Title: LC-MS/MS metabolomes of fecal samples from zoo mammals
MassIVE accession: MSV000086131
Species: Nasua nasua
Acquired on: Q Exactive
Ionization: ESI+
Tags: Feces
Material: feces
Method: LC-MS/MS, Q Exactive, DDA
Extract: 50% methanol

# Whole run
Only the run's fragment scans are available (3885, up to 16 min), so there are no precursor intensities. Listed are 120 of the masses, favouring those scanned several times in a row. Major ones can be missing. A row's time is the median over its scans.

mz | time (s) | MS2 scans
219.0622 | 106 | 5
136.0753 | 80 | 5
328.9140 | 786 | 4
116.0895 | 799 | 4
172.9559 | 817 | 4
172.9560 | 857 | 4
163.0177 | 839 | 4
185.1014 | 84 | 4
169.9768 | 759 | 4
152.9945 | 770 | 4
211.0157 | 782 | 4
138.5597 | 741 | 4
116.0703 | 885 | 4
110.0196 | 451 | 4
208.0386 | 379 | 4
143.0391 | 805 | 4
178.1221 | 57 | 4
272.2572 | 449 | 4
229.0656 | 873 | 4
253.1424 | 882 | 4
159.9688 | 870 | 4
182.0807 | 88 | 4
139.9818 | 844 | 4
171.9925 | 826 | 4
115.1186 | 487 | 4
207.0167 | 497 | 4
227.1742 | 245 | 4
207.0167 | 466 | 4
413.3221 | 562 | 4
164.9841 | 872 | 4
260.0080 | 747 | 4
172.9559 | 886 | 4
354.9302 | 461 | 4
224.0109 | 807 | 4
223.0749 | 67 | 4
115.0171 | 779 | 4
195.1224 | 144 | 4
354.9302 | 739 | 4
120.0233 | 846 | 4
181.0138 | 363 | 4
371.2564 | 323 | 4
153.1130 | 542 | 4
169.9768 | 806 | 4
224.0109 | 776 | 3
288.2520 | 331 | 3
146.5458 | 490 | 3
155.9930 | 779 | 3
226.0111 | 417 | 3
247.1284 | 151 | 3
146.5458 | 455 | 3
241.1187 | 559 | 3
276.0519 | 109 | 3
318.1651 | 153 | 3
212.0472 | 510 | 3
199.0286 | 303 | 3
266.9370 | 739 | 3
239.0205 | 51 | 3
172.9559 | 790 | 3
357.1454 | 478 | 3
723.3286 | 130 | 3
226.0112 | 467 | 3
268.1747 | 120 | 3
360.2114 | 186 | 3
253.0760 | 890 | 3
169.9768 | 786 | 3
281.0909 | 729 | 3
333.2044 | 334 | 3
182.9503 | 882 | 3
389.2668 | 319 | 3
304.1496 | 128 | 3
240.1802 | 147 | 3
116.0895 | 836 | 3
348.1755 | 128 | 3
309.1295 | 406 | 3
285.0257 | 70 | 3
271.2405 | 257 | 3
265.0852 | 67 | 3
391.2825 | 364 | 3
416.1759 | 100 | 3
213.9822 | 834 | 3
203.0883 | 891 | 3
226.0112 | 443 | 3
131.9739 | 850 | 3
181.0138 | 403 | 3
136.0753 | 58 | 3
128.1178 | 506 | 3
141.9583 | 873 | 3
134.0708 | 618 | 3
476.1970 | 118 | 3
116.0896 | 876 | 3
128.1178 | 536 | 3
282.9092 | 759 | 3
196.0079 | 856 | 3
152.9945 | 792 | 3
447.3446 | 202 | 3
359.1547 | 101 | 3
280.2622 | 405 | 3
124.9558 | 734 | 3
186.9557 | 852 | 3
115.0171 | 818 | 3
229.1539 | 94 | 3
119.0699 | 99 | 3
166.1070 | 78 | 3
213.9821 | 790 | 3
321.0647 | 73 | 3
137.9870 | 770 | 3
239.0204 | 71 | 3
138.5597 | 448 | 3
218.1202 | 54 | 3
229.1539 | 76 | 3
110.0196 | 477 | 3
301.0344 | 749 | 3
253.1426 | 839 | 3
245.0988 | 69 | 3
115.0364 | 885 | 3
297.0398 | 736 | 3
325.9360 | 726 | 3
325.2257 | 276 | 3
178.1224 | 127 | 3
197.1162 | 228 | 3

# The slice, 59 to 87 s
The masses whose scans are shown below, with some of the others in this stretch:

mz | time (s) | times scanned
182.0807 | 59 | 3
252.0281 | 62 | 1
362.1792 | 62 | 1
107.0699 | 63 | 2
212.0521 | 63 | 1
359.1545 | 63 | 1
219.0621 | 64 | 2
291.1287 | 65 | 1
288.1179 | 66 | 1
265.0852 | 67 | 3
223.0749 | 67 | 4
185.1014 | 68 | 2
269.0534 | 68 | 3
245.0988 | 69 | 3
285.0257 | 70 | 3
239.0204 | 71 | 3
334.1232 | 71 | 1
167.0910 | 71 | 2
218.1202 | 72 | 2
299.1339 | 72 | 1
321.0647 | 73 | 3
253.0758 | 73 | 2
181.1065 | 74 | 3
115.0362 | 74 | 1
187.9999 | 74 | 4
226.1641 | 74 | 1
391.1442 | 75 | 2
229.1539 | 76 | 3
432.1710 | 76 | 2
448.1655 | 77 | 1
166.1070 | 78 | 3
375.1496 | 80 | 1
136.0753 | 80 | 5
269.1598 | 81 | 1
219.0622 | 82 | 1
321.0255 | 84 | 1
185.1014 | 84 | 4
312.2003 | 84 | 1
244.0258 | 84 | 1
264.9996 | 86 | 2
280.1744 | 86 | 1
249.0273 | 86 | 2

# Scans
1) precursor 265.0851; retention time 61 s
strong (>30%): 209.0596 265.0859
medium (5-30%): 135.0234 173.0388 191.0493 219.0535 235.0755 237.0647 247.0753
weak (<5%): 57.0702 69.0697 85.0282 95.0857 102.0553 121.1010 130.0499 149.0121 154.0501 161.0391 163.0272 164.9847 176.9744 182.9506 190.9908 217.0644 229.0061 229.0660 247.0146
Precursor ion composition C17H13O3+; no structure assigned.
Assigned peaks: m/z 209.0596 C14H9O2+ (loss of C3H4O) | m/z 217.0644 C16H9O+ (loss of CH4O2) | m/z 235.0755 C16H11O2+ (loss of CH2O) | m/z 247.0753 C17H11O2+ (loss of H2O) | m/z 265.0859 precursor

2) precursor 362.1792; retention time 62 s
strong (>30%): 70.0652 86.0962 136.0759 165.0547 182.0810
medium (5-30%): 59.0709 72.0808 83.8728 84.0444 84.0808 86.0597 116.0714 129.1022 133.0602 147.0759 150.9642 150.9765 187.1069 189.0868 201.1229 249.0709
By mass alone: 147.0759 C5H11N2O3+, 136.0759 C8H10NO+, 129.1022 C6H13N2O+, 86.0962 C5H12N+, 86.0597 C4H8NO+, 84.0808 C5H10N+, 84.0444 C4H6NO+, 72.0808 C4H10N+, 70.0652 C4H8N+. Often a marker: 136.0759 (tyrosine immonium), 86.0962 (leucine or isoleucine immonium), 84.0808 (lysine or pipecolate immonium); isomers are possible. Formula: undetermined. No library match.

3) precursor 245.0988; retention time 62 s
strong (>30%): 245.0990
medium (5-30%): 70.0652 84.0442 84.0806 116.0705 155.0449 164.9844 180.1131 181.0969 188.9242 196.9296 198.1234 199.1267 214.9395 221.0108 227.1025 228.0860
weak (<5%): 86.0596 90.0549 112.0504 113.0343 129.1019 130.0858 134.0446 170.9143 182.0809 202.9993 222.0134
By mass alone: 129.1019 C6H13N2O+, 113.0343 C4H5N2O2+, 112.0504 C4H6N3O+, 86.0596 C4H8NO+, 84.0806 C5H10N+, 84.0442 C4H6NO+. Often a marker: 84.0806 (lysine or pipecolate immonium), 84.0442 (glutamate or glutamine fragment); isomers are possible. Formula: undetermined. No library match.

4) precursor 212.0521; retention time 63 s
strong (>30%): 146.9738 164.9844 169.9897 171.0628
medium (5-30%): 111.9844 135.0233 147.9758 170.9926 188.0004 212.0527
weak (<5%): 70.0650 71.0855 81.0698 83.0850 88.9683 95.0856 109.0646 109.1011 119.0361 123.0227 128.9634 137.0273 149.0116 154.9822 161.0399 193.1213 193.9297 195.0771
Composition C7H11NNaO5+; not identified further. Another ion of the same compound would help confirm this. Some main peaks are unassigned, so the spectrum may be mixed.

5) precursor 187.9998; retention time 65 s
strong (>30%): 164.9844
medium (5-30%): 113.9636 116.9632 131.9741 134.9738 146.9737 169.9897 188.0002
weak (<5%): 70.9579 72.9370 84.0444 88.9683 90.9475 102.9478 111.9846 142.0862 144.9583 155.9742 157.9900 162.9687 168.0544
Reads as inorganic or metal-containing ion. Estimated probability 0.80.

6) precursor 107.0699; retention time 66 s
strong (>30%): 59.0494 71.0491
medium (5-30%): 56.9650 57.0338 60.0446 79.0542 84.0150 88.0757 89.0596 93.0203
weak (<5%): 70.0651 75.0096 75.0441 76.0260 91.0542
Likely formula C4H10O3 ([M+H]+, ion C4H11O3+). Estimated probability 1.00. Likely class: Organooxygen compounds.
Assigned peaks: m/z 57.0338 C3H5O+ | m/z 59.0494 C3H7O+ (loss of CH4O2) | m/z 71.0491 C4H7O+ (loss of 2 H2O) | m/z 89.0596 C4H9O2+ (loss of H2O)
Ranked candidates for C4H10O3 [M+H]+: 1-Deoxy-threitol, CC(O)C(O)CO: 0.44 | 1,2,4-Butanetriol, OCCC(O)CO: 0.07 | 2-(hydroxymethyl)propane-1,3-diol, OCC(CO)CO: 0.03 | none of these: 0.46

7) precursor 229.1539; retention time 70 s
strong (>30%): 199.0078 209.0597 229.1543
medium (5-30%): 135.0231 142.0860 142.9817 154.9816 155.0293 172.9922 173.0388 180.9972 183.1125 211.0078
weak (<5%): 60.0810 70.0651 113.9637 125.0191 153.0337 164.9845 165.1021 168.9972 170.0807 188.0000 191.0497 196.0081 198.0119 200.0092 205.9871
Composition C11H21N2O3+; not identified further. A better scan would help confirm this. Some main peaks are unassigned, so the spectrum may be mixed.

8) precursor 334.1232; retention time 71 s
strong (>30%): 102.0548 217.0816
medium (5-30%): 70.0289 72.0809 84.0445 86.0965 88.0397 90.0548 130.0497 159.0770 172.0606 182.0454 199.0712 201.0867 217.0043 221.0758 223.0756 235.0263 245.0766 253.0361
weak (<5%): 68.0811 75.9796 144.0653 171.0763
Tentatively Asp-Glu-Ala, CC(NC(=O)C(CCC(=O)O)NC(=O)C(N)CC(=O)O)C(=O)O or a related isomer (C12H19N3O8, [M+H]+). Estimated probability 0.51.
Assigned peaks: m/z 70.0289 C3H4NO+ | m/z 72.0809 C4H10N+ | m/z 84.0445 C4H6NO+ | m/z 86.0965 C5H12N+ | m/z 88.0397 C3H6NO2+ | m/z 90.0548 C3H8NO2+ | m/z 102.0548 C4H8NO2+ | m/z 130.0497 C5H8NO3+ | m/z 144.0653 C6H10NO3+ | m/z 159.0770 C6H11N2O3+ | m/z 171.0763 C7H11N2O3+ | m/z 172.0606 C7H10NO4+ | m/z 182.0454 C8H8NO4+ | m/z 199.0712 C8H11N2O4+ | m/z 201.0867 C8H13N2O4+ | m/z 217.0816 C8H13N2O5+ | m/z 221.0758 C7H13N2O6+ | m/z 245.0766 C9H13N2O6+ (loss of C3H7NO2)

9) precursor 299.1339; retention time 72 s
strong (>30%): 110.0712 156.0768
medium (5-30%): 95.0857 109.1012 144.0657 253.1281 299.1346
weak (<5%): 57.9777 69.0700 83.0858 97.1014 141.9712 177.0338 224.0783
Likely formula C12H18N4O5 ([M+H]+, ion C12H19N4O5+). Estimated probability 0.98. Likely class: Peptidomimetics.
Assigned peaks: m/z 95.0857 C7H11+ | m/z 97.1014 C7H13+ | m/z 109.1012 C8H13+ | m/z 110.0712 C5H8N3+ | m/z 144.0657 C6H10NO3+ | m/z 156.0768 C6H10N3O2+ | m/z 299.1346 precursor
Ranked candidates for C12H18N4O5 [M+H]+: CC(O)C(=O)NCCC(=O)NC(Cc1cnc[nH]1)C(=O)O (in silico): 0.18 | none of these: 0.82

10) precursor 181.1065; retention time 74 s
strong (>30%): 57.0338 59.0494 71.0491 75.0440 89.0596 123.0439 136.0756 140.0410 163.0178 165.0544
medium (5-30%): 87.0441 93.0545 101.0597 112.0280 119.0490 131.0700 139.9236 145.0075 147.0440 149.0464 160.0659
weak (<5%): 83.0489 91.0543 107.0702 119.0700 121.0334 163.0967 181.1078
Likely formula C7H16O5 ([M+H]+, ion C7H17O5+). Estimated probability 0.96.
Assigned peaks: m/z 57.0338 C3H5O+ | m/z 59.0494 C3H7O+ | m/z 71.0491 C4H7O+ | m/z 75.0440 C3H7O2+ | m/z 87.0441 C4H7O2+ | m/z 89.0596 C4H9O2+ (loss of C3H8O3) | m/z 93.0545 C3H9O3+ (loss of C4H8O2) | m/z 101.0597 C5H9O2+ | m/z 131.0700 C6H11O3+ | m/z 181.1078 precursor
Ranked candidates for C7H16O5 [M+H]+: 3-(2-hydroxy-3-methoxypropoxy)propane-1,2-diol, COCC(O)COCC(O)CO: 0.11 | 3-[(2S)-3-hydroxy-2-methoxypropoxy]propane-1,2-diol, COC(CO)COCC(O)CO: 0.08 | COCC(CO)OC(CO)CO (in silico): 0.03 | none of these: 0.78

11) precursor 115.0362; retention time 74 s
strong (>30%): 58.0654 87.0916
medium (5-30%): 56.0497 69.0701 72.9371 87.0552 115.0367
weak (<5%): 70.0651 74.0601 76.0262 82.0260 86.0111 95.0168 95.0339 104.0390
Formula: undetermined. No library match.

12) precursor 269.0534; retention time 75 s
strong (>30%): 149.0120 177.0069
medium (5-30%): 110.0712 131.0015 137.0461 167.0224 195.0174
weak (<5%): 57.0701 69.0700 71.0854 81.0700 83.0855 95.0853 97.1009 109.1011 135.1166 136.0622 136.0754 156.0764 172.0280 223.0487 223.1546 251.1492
Reads as metal adduct ion. Estimated probability 0.77.

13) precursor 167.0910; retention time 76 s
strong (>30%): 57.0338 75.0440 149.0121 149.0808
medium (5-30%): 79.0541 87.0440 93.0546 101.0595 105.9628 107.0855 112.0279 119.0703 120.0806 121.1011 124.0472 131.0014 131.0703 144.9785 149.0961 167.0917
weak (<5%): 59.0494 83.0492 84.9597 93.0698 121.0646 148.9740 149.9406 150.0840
Likely formula C6H14O5 ([M+H]+, ion C6H15O5+). Estimated probability 1.00.
Assigned peaks: m/z 57.0338 C3H5O+ | m/z 59.0494 C3H7O+ | m/z 75.0440 C3H7O2+ (loss of C3H8O3) | m/z 83.0492 C5H7O+ | m/z 87.0440 C4H7O2+ | m/z 93.0546 C3H9O3+ (loss of C3H6O2) | m/z 101.0595 C5H9O2+ | m/z 119.0703 C5H11O3+ (loss of CH4O2) | m/z 131.0703 C6H11O3+ (loss of 2 H2O) | m/z 149.0808 C6H13O4+ (loss of H2O) | m/z 167.0917 precursor
Ranked candidates for C6H14O5 [M+H]+: Diglycerol, OCC(O)COCC(O)CO: 0.48 | none of these: 0.52

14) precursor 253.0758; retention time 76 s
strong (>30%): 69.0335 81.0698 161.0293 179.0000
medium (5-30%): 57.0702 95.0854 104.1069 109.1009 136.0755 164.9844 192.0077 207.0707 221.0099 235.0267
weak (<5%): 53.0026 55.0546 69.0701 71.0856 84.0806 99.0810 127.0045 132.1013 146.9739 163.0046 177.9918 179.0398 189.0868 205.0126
Neutral losses: CH2O2 to 207.0707. By mass alone: 136.0755 C8H10NO+, 95.0854 C7H11+, 81.0698 C6H9+, 69.0335 C4H5O+, 57.0702 C4H9+. Often a marker: 136.0755 (tyrosine immonium); isomers are possible. Formula: undetermined. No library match.

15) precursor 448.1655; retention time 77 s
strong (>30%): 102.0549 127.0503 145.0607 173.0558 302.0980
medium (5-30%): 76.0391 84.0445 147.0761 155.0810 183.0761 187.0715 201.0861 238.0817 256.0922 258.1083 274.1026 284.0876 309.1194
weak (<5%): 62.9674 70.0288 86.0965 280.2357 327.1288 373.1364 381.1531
Likely formula C16H25N5O10 ([M+H]+, ion C16H26N5O10+). Estimated probability 0.99. Likely class: Polypeptides.
Assigned peaks: m/z 70.0288 C3H4NO+ | m/z 76.0391 C2H6NO2+ | m/z 84.0445 C4H6NO+ | m/z 86.0965 C5H12N+ | m/z 102.0549 C4H8NO2+ | m/z 127.0503 C5H7N2O2+ | m/z 145.0607 C5H9N2O3+ | m/z 147.0761 C5H11N2O3+ | m/z 155.0810 C7H11N2O2+ | m/z 173.0558 C6H9N2O4+ | m/z 183.0761 C8H11N2O3+ | m/z 187.0715 C7H11N2O4+ | m/z 201.0861 C8H13N2O4+ | m/z 238.0817 C10H12N3O4+ | m/z 256.0922 C10H14N3O5+ | m/z 258.1083 C10H16N3O5+ | m/z 274.1026 C10H16N3O6+ | m/z 284.0876 C11H14N3O6+ | m/z 302.0980 C11H16N3O7+ | m/z 309.1194 C13H17N4O5+
Ranked candidates for C16H25N5O10 [M+H]+: CC(NC(=O)C(CCC(=O)O)NC(=O)CNC(=O)C(N)CC(=O)O)C(=O)NCC(=O)O (in silico): 0.13 | none of these: 0.87

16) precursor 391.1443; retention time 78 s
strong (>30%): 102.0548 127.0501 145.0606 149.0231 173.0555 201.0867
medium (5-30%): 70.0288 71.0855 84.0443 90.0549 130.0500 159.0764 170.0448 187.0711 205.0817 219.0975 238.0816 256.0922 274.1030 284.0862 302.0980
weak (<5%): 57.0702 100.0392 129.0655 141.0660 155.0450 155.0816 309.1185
Likely formula C14H22N4O9 ([M+H]+, ion C14H23N4O9+). Estimated probability 0.87.
Assigned peaks: m/z 70.0288 C3H4NO+ | m/z 71.0855 C5H11+ | m/z 84.0443 C4H6NO+ | m/z 90.0549 C3H8NO2+ | m/z 102.0548 C4H8NO2+ | m/z 127.0501 C5H7N2O2+ | m/z 130.0500 C5H8NO3+ | m/z 145.0606 C5H9N2O3+ | m/z 149.0231 C8H5O3+ | m/z 159.0764 C6H11N2O3+ | m/z 170.0448 C7H8NO4+ | m/z 173.0555 C6H9N2O4+ | m/z 187.0711 C7H11N2O4+ | m/z 201.0867 C8H13N2O4+ | m/z 205.0817 C7H13N2O5+ | m/z 219.0975 C8H15N2O5+ | m/z 238.0816 C10H12N3O4+ | m/z 256.0922 C10H14N3O5+ | m/z 274.1030 C10H16N3O6+ | m/z 302.0980 C11H16N3O7+ (loss of C3H7NO2)
Ranked candidates for C14H22N4O9 [M+H]+: CC(NC(=O)C(CCC(=O)O)NC(=O)CNC(=O)C(N)CC(=O)O)C(=O)O: 0.28 | CC(NC(=O)C(CCC(=O)O)NC(=O)C(CC(=O)O)NC(=O)CN)C(=O)O (in silico): 0.05 | none of these: 0.67

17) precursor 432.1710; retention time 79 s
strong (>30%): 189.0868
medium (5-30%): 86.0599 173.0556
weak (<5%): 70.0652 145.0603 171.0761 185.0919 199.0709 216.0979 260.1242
Likely formula C16H25N5O9 ([M+H]+, ion C16H26N5O9+). Estimated probability 0.97.
Assigned peaks: m/z 86.0599 C4H8NO+ | m/z 173.0556 C6H9N2O4+ | m/z 189.0868 C7H13N2O4+

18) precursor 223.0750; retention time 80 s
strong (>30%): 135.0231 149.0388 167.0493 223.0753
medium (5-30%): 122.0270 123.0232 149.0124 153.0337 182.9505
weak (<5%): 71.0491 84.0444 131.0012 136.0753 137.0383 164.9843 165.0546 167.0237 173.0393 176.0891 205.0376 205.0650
Ion formula probably C10H16NaO2S+. Another ion of the same compound would help confirm this. Estimated probability 0.76.
Assigned peaks: m/z 123.0232 C5H8NaS+ | m/z 135.0231 C6H8NaS+ (loss of C4H8O2) | m/z 149.0388 C7H10NaS+ (loss of C3H6O2) | m/z 153.0337 C6H10NaOS+ (loss of C4H6O) | m/z 167.0493 C7H12NaOS+ (loss of C3H4O) | m/z 223.0753 precursor

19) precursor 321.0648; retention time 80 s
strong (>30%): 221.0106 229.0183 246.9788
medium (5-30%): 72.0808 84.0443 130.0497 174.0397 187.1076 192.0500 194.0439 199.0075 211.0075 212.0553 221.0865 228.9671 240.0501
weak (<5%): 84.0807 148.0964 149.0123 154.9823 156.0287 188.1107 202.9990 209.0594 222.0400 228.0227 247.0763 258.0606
By mass alone: 130.0497 C5H8NO3+, 84.0443 C4H6NO+, 72.0808 C4H10N+. Formula: undetermined. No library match.

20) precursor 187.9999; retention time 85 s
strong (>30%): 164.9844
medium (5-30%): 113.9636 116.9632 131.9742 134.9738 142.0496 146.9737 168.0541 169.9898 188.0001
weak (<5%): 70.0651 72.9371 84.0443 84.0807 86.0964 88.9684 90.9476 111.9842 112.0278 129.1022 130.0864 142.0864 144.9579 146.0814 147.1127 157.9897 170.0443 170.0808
Reads as inorganic or metal-containing ion. Estimated probability 0.80.

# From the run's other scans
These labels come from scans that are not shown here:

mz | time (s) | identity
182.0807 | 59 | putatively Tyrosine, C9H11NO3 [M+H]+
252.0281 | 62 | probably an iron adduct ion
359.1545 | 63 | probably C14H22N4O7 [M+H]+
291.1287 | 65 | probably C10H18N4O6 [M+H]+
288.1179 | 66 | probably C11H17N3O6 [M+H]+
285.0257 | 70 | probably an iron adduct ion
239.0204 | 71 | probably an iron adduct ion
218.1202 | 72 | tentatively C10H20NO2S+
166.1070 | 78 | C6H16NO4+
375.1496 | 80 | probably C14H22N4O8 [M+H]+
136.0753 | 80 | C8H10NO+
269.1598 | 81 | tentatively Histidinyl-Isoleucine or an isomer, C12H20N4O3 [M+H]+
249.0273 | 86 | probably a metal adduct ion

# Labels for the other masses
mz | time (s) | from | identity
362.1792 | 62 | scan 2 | unknown
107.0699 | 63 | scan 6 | probably C4H10O3 [M+H]+
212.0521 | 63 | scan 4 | probably C7H11NNaO5+ (the spectrum may be mixed)
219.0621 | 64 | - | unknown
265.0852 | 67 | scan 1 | C17H13O3+
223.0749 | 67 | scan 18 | tentatively C10H16NaO2S+
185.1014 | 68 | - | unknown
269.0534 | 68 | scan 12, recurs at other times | probably a metal adduct ion (perhaps background, or a peak's tail)
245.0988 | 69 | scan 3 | unknown
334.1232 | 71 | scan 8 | tentatively Asp-Glu-Ala or an isomer, C12H19N3O8 [M+H]+
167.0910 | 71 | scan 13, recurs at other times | probably C6H14O5 [M+H]+ (perhaps background, or a peak's tail)
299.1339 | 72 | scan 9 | probably C12H18N4O5 [M+H]+
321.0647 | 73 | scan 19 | unknown
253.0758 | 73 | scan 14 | unknown
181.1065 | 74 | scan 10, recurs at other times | probably C7H16O5 [M+H]+ (perhaps background, or a peak's tail)
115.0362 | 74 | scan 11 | unknown
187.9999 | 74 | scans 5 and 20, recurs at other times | probably an inorganic or metal-containing ion (perhaps background, or a peak's tail)
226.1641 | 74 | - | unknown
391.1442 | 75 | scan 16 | probably C14H22N4O9 [M+H]+
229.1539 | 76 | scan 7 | probably C11H21N2O3+ (the spectrum may be mixed)
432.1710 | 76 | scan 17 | probably C16H25N5O9 [M+H]+
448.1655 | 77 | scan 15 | probably C16H25N5O10 [M+H]+
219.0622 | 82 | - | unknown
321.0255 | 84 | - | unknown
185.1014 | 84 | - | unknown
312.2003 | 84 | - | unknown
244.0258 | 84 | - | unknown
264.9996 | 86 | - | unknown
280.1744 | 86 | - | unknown